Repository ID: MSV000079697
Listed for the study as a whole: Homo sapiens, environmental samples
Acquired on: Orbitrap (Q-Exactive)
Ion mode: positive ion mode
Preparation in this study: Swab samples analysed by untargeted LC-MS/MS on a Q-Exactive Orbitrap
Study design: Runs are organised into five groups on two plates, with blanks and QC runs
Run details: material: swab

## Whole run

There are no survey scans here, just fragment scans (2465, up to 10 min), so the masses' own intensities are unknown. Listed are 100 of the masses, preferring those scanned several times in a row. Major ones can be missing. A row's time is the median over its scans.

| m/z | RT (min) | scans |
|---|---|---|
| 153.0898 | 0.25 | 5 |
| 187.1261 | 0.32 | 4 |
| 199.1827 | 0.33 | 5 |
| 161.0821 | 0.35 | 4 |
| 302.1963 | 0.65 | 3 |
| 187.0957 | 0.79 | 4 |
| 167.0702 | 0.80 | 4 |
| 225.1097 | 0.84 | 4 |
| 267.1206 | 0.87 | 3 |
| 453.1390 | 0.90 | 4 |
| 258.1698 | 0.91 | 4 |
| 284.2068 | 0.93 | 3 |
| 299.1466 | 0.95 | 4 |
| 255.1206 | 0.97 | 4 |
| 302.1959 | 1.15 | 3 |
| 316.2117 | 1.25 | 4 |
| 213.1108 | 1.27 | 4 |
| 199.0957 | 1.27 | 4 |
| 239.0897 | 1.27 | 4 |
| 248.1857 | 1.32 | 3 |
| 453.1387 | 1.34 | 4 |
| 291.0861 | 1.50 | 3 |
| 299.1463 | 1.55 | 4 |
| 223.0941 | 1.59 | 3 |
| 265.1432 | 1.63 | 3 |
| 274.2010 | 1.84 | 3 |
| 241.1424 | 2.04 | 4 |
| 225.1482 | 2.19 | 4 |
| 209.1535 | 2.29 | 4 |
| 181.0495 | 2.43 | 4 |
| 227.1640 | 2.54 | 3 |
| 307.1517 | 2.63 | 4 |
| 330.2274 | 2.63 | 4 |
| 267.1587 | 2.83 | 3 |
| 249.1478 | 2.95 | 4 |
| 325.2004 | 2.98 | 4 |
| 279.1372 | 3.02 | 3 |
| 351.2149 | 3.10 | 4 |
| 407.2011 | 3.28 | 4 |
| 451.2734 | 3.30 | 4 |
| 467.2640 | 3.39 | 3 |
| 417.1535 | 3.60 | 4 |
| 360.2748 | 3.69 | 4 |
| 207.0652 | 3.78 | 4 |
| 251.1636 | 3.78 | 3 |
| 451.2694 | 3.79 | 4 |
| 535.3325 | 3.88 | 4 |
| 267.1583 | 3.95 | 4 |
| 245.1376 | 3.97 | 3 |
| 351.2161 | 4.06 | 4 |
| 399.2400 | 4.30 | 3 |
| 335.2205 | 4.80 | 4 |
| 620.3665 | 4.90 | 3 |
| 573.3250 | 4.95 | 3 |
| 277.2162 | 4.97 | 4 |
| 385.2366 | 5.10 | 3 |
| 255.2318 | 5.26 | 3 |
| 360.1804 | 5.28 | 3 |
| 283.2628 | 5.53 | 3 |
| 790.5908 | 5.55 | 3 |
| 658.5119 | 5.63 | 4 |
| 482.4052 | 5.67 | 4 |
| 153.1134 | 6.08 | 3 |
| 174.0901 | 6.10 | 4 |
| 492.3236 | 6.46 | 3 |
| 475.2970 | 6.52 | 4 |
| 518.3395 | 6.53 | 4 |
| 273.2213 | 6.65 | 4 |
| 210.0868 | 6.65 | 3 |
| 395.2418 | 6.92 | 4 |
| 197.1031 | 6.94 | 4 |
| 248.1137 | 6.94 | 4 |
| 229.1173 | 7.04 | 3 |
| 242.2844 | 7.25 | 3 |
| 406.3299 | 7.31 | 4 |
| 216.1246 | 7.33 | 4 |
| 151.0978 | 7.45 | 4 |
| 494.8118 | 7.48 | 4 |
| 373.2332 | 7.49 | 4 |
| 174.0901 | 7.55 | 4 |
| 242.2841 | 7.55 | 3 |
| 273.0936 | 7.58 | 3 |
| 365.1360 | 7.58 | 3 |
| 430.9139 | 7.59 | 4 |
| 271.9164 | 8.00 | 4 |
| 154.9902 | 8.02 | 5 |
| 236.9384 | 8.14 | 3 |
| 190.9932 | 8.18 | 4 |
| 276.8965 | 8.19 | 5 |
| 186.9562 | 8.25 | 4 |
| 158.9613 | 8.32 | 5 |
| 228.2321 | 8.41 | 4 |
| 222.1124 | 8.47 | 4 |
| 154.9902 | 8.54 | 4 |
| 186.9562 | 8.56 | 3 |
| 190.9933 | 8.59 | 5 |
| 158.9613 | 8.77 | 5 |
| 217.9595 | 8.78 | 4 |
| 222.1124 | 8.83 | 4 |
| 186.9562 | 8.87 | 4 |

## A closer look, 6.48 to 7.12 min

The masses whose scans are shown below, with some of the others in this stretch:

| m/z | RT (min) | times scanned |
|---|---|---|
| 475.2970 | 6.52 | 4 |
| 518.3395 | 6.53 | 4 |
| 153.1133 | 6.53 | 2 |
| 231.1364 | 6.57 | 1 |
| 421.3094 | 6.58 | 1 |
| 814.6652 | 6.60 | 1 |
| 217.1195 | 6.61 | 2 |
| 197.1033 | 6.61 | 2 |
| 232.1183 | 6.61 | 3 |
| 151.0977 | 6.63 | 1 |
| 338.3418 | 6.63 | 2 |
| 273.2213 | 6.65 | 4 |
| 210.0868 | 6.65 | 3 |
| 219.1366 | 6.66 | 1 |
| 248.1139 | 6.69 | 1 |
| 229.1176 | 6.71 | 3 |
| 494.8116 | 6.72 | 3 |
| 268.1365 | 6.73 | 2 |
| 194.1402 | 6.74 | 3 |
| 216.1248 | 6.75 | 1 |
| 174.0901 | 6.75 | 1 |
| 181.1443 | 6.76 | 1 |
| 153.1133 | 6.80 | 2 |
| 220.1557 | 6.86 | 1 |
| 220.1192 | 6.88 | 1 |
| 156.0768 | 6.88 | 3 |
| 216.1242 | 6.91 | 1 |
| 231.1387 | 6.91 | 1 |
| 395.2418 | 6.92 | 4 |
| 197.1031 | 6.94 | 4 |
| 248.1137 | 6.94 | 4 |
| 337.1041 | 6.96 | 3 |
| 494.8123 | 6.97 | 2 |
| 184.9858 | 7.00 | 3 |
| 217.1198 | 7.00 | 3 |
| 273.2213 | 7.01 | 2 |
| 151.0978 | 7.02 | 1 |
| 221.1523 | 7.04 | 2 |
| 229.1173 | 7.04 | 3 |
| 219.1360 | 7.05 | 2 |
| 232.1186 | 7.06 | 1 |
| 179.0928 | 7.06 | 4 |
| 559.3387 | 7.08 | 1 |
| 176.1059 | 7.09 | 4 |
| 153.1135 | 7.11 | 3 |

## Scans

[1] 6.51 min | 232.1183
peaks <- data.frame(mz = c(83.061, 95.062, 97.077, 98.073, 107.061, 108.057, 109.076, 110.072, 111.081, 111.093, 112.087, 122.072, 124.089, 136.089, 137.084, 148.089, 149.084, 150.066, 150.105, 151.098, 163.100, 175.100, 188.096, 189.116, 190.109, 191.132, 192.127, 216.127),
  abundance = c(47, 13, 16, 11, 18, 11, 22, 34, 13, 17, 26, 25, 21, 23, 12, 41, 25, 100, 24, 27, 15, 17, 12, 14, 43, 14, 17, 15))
Tentative composition C11H14N5O+. This ion alone may not settle the call. Estimated probability 0.74.
Peak assignments:
- 83.061: C4H7N2+
- 107.061: C6H7N2+
- 108.057: C7H8O+•
- 109.076: C6H9N2+
- 110.072: C5H8N3+
- 111.081: C7H11O+
- 112.087: C5H10N3+
- 122.072: C6H8N3+
- 137.084: C8H11NO+•
- 149.084: C9H11NO+•
- 150.066: C7H8N3O+
- 151.098: C7H11N4+
- 190.109: C9H12N5+

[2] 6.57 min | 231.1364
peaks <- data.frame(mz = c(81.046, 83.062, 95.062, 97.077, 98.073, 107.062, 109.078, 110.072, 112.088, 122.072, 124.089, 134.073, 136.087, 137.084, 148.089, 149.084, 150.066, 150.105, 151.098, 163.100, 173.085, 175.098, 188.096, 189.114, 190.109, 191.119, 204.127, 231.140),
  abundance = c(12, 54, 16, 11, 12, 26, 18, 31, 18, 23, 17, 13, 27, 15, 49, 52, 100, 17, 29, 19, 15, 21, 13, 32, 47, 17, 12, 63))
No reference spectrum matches. Formula: undetermined. Fragments with one fitting formula: 151.098 C7H11N4+, 136.087 C7H10N3+, 122.072 C6H8N3+.

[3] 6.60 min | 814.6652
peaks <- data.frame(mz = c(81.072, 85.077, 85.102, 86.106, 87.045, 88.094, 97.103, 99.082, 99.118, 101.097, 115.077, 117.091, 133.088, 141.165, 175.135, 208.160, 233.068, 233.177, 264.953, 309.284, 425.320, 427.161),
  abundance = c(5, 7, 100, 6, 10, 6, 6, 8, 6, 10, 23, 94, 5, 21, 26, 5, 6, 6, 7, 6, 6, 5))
Tentative composition C43H92NO12+. This scan alone may not settle the call. Estimated probability 0.79.
Peak assignments:
- 85.102: C6H13+
- 87.045: C4H7O2+
- 99.118: C7H15+
- 117.091: C6H13O2+
- 175.135: C12H17N+•
- 425.320: C32H41+

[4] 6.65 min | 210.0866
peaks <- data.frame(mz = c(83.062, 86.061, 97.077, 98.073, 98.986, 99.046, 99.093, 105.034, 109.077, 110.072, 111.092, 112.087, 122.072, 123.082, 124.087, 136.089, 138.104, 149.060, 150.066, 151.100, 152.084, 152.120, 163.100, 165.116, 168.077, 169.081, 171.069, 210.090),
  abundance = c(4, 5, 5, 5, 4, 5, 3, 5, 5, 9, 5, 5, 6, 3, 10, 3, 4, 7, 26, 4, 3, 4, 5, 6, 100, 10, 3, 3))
Tentative composition C9H12N3O3+. Estimated probability 0.85.
Peak assignments:
- 86.061: C4H8NO+
- 97.077: C5H9N2+
- 105.034: C7H5O+
- 109.077: C6H9N2+
- 110.072: C5H8N3+
- 111.092: C6H11N2+
- 112.087: C5H10N3+
- 122.072: C6H8N3+
- 124.087: C6H10N3+
- 150.066: C7H8N3O+
- 168.077: C7H10N3O2+
- 210.090: precursor

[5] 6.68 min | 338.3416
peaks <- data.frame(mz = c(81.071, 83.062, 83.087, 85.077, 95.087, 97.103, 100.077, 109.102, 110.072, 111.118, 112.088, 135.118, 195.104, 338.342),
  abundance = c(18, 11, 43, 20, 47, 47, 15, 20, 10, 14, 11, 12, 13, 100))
Ion formula C22H44NO+; adduct and structure open.

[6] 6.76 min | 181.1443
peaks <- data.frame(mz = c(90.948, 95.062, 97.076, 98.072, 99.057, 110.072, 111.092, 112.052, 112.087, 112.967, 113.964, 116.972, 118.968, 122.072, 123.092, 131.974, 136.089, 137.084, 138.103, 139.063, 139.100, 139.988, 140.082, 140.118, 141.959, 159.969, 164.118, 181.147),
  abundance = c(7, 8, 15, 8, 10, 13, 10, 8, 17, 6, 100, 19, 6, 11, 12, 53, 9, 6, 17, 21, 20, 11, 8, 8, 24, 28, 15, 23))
Tentative composition C9H17N4+. The call may need more than this one scan. Some main peaks are unassigned, so the spectrum may be mixed.

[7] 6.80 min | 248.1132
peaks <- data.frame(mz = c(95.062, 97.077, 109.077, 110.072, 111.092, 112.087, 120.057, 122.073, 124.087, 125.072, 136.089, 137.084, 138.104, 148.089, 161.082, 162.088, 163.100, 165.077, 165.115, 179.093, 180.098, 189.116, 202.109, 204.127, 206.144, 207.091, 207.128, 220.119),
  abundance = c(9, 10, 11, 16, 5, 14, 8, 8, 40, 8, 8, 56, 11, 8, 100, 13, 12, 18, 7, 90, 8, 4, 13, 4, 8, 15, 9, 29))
Tentative composition C11H14N5O2+. Estimated probability 0.61.
Peak assignments:
- 110.072: C5H8N3+
- 111.092: C6H11N2+
- 112.087: C5H10N3+
- 124.087: C6H10N3+
- 137.084: C8H11NO+•
- 161.082: C8H9N4+
- 165.077: C7H9N4O+
- 179.093: C8H11N4O+
- 202.109: C10H12N5+
- 220.119: C10H14N5O+

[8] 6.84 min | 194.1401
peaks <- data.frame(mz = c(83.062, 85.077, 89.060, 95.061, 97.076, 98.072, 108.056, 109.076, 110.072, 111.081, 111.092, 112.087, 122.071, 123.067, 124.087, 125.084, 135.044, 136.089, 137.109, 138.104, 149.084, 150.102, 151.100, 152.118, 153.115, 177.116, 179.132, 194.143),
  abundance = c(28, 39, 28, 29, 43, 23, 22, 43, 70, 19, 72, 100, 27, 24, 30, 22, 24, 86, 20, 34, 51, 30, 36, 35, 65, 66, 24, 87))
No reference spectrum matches. Formula: undetermined. Fragments with one fitting formula: 152.118 C8H14N3+, 150.102 C8H12N3+, 124.087 C6H10N3+, 122.071 C6H8N3+, 112.087 C5H10N3+, 111.092 C6H11N2+, 110.072 C5H8N3+, 109.076 C6H9N2+, 97.076 C5H9N2+, 95.061 C5H7N2+, 89.060 C4H9O2+, 85.077 C4H9N2+. Possible markers: 110.072 (histidine immonium), 89.060 (polyethylene glycol unit).

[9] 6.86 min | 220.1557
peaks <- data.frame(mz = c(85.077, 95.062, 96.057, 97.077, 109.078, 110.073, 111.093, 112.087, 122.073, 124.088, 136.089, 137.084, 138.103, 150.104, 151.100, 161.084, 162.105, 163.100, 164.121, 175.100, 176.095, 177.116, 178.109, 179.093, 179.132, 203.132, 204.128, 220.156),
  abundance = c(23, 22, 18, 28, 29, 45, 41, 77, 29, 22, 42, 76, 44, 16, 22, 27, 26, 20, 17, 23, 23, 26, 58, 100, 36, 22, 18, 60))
Ion formula C11H18N5+; adduct and structure open. This ion alone may not settle the call. Some main peaks are unassigned, so the spectrum may be mixed.

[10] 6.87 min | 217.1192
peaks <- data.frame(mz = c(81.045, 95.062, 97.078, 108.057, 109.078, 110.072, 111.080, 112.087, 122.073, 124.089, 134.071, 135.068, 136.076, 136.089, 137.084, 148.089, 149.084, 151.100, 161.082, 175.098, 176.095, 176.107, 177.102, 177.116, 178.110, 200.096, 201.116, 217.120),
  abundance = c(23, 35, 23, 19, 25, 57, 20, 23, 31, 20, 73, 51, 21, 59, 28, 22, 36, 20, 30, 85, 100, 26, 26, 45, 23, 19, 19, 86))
Tentative composition C10H13N6+. This scan alone may not settle the call. Some main peaks are unassigned, so the spectrum may be mixed.

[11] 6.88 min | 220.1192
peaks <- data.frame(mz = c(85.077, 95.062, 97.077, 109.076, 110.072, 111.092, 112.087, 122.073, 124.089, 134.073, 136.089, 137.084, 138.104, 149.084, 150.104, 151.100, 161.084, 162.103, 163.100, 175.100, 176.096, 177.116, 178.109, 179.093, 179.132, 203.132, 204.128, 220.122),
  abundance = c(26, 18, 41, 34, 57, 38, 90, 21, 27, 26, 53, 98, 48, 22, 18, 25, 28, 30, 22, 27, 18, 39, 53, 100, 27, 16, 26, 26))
Tentative composition C10H14N5O+. Estimated probability 0.69.
Peak assignments:
- 109.076: C6H9N2+
- 110.072: C5H8N3+
- 111.092: C6H11N2+
- 112.087: C5H10N3+
- 137.084: C8H11NO+•
- 162.103: C9H12N3+
- 178.109: C8H12N5+
- 179.093: C8H11N4O+
- 220.122: precursor

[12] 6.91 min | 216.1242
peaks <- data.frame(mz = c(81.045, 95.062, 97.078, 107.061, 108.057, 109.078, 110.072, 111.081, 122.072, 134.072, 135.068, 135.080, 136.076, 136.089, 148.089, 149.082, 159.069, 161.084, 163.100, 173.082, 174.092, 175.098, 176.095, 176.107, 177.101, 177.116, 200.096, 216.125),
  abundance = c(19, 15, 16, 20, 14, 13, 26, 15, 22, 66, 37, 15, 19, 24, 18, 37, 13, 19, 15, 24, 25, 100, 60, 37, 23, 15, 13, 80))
Ion formula C11H14N5+; adduct and structure open. This scan alone may not settle the call.

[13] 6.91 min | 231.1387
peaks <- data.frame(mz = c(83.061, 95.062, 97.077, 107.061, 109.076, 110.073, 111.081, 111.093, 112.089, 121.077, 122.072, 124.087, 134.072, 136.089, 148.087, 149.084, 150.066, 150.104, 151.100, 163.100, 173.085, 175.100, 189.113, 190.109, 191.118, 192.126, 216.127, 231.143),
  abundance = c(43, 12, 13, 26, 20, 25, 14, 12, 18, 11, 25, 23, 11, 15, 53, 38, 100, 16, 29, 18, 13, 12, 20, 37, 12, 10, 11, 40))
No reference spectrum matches. Formula: undetermined. Fragments with one fitting formula: 124.087 C6H10N3+, 111.081 C7H11O+, 109.076 C6H9N2+, 83.061 C4H7N2+.

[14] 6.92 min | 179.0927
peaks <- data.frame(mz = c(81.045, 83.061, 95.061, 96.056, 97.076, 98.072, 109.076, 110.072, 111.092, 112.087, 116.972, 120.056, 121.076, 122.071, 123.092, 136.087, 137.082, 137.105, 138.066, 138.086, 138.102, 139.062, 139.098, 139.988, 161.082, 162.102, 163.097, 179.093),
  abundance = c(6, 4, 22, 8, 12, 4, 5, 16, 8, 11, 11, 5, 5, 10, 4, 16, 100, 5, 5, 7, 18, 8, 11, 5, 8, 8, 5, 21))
C8H11N4O+; most likely C8H10N4O as [M+H]+. No structure assigned. Estimated probability 0.84.
Peak assignments:
- 81.045: C4H5N2+
- 83.061: C4H7N2+
- 95.061: C5H7N2+
- 96.056: C4H6N3+
- 97.076: C5H9N2+
- 98.072: C4H8N3+
- 109.076: C6H9N2+
- 110.072: C5H8N3+
- 111.092: C6H11N2+
- 112.087: C5H10N3+
- 120.056: C6H6N3+
- 121.076: C7H9N2+
- 122.071: C6H8N3+
- 136.087: C7H10N3+
- 137.082: C6H9N4+
- 138.066: C6H8N3O+
- 139.062: C5H7N4O+
- 161.082: C8H9N4+
- 179.093: precursor

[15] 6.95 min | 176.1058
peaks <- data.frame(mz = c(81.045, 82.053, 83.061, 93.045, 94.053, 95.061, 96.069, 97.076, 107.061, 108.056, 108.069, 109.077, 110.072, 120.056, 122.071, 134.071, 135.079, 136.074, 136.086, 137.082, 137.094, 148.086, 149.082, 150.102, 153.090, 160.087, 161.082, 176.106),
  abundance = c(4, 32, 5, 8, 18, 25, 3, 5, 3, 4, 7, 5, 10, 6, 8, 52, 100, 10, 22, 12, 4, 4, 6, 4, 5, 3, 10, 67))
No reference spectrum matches. Formula: undetermined. Fragments with one fitting formula: 137.082 C6H9N4+, 136.086 C7H10N3+, 134.071 C7H8N3+, 122.071 C6H8N3+, 120.056 C6H6N3+, 110.072 C5H8N3+.

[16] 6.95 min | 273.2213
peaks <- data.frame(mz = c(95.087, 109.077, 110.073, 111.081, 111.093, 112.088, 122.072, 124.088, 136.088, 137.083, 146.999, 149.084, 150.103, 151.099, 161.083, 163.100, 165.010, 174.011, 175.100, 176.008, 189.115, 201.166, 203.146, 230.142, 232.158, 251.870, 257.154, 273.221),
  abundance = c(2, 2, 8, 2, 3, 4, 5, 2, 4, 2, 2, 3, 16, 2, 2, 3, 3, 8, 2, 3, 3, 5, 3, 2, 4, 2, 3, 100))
Tentative composition C19H29O+. This scan alone may not settle the call.

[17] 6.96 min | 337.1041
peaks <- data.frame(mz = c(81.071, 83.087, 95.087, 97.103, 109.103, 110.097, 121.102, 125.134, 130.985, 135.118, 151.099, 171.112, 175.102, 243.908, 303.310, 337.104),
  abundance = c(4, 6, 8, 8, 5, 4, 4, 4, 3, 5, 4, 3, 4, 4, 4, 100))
Tentative composition C18H18NaO5+.

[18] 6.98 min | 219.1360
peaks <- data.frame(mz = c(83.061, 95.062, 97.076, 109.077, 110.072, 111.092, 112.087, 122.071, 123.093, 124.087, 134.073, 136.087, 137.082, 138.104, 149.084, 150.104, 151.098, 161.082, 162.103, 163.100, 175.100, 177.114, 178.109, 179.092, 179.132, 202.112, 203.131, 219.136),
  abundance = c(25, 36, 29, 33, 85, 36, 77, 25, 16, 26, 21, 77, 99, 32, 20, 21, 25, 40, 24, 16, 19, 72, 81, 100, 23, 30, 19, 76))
Ion formula C10H15N6+; adduct and structure open. Estimated probability 0.97.
Peak assignments:
- 83.061: C4H7N2+
- 97.076: C5H9N2+
- 110.072: C5H8N3+
- 111.092: C6H11N2+
- 112.087: C5H10N3+
- 122.071: C6H8N3+
- 124.087: C6H10N3+
- 136.087: C7H10N3+
- 137.082: C6H9N4+
- 151.098: C7H11N4+
- 161.082: C8H9N4+
- 162.103: C9H12N3+
- 178.109: C8H12N5+
- 219.136: precursor

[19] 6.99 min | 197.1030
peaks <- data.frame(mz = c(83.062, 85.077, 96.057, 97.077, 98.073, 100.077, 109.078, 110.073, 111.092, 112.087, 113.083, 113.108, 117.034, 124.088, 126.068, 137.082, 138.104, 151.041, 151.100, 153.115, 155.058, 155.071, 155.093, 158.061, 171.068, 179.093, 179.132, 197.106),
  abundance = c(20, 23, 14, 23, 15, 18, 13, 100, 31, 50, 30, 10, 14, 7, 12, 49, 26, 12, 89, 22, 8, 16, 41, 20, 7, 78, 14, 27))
C8H13N4O2+; most likely C8H12N4O2 as [M+H]+. No structure assigned. Estimated probability 0.83.
Possible structures for C8H12N4O2 [M+H]+ (probability):
- 2-acetamido-3-(1H-imidazol-5-yl)propanamide, CC(=O)NC(Cc1cnc[nH]1)C(N)=O: 0.09
- N-acetyl-2-amino-3-(1H-imidazol-5-yl)propanamide, CC(=O)NC(=O)C(N)Cc1cnc[nH]1: 0.06
- CC(=N)NC(Cc1cnc[nH]1)C(=O)O (in silico): 0.03
- other: 0.82
Peak assignments:
- 85.077: C4H9N2+
- 97.077: C5H9N2+
- 111.092: C6H11N2+
- 112.087: C5H10N3+
- 113.083: C4H9N4+
- 113.108: C6H13N2+
- 137.082: C6H9N4+
- 155.093: C6H11N4O+
- 179.093: C8H11N4O+

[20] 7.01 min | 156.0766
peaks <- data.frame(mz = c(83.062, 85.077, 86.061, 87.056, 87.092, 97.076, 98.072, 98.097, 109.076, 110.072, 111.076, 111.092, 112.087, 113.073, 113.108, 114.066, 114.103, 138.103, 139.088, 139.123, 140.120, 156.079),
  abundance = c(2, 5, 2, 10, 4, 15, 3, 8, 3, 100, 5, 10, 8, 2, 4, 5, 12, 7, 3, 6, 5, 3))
Tentatively histidine, NC(Cc1c[nH]cn1)C(=O)O (C6H9N3O2, [M+H]+). Estimated probability 0.54.
Possible structures for C6H9N3O2 [M+H]+ (probability):
- histidine, NC(Cc1c[nH]cn1)C(=O)O: 0.54
- other: 0.46
Peak assignments:
- 85.077: C4H9N2+
- 87.056: C3H7N2O+
- 97.076: C5H9N2+
- 110.072: C5H8N3+
- 112.087: C5H10N3+
- 114.066: C4H8N3O+

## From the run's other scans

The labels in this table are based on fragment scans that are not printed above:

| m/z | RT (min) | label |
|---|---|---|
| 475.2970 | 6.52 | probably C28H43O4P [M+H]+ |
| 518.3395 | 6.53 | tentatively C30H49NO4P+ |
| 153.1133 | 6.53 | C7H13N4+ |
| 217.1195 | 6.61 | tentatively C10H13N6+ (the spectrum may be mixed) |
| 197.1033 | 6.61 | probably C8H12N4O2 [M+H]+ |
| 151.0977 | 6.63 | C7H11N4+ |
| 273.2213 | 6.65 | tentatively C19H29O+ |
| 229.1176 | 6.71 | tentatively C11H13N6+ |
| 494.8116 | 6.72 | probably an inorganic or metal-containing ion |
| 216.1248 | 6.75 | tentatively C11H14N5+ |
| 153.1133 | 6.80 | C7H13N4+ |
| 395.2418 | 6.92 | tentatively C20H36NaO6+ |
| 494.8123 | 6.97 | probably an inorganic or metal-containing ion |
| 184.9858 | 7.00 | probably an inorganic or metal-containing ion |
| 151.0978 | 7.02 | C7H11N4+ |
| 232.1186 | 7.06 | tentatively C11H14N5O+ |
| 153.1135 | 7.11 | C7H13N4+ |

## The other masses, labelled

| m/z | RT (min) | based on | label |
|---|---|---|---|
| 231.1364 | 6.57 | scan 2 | unknown |
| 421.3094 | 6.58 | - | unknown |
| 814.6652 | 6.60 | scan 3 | tentatively C43H92NO12+ |
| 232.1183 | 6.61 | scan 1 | tentatively C11H14N5O+ |
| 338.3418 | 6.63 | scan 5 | probably C22H44NO+ |
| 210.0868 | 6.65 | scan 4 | tentatively C9H12N3O3+ |
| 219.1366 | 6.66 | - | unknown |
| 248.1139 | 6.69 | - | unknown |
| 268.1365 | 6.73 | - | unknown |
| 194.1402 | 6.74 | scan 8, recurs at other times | unknown (perhaps background, or a peak's tail) |
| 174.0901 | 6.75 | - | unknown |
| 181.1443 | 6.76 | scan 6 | tentatively C9H17N4+ (the spectrum may be mixed) |
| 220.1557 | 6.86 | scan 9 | probably C11H18N5+ (the spectrum may be mixed) |
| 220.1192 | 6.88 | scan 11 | tentatively C10H14N5O+ |
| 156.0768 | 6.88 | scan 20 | tentatively histidine, C6H9N3O2 [M+H]+ |
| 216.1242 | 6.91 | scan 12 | probably C11H14N5+ |
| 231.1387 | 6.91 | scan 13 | unknown |
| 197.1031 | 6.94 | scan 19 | probably C8H12N4O2 [M+H]+ |
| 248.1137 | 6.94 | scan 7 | tentatively C11H14N5O2+ |
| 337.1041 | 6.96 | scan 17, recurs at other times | tentatively C18H18NaO5+ (perhaps background, or a peak's tail) |
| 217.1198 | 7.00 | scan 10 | tentatively C10H13N6+ (the spectrum may be mixed) |
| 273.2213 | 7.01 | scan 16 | tentatively C19H29O+ |
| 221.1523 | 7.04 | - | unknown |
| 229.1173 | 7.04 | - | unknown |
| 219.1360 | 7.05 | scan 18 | C10H15N6+ |
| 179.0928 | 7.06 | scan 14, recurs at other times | probably C8H10N4O [M+H]+ (perhaps background, or a peak's tail) |
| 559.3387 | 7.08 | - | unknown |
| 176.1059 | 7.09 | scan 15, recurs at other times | unknown (perhaps background, or a peak's tail) |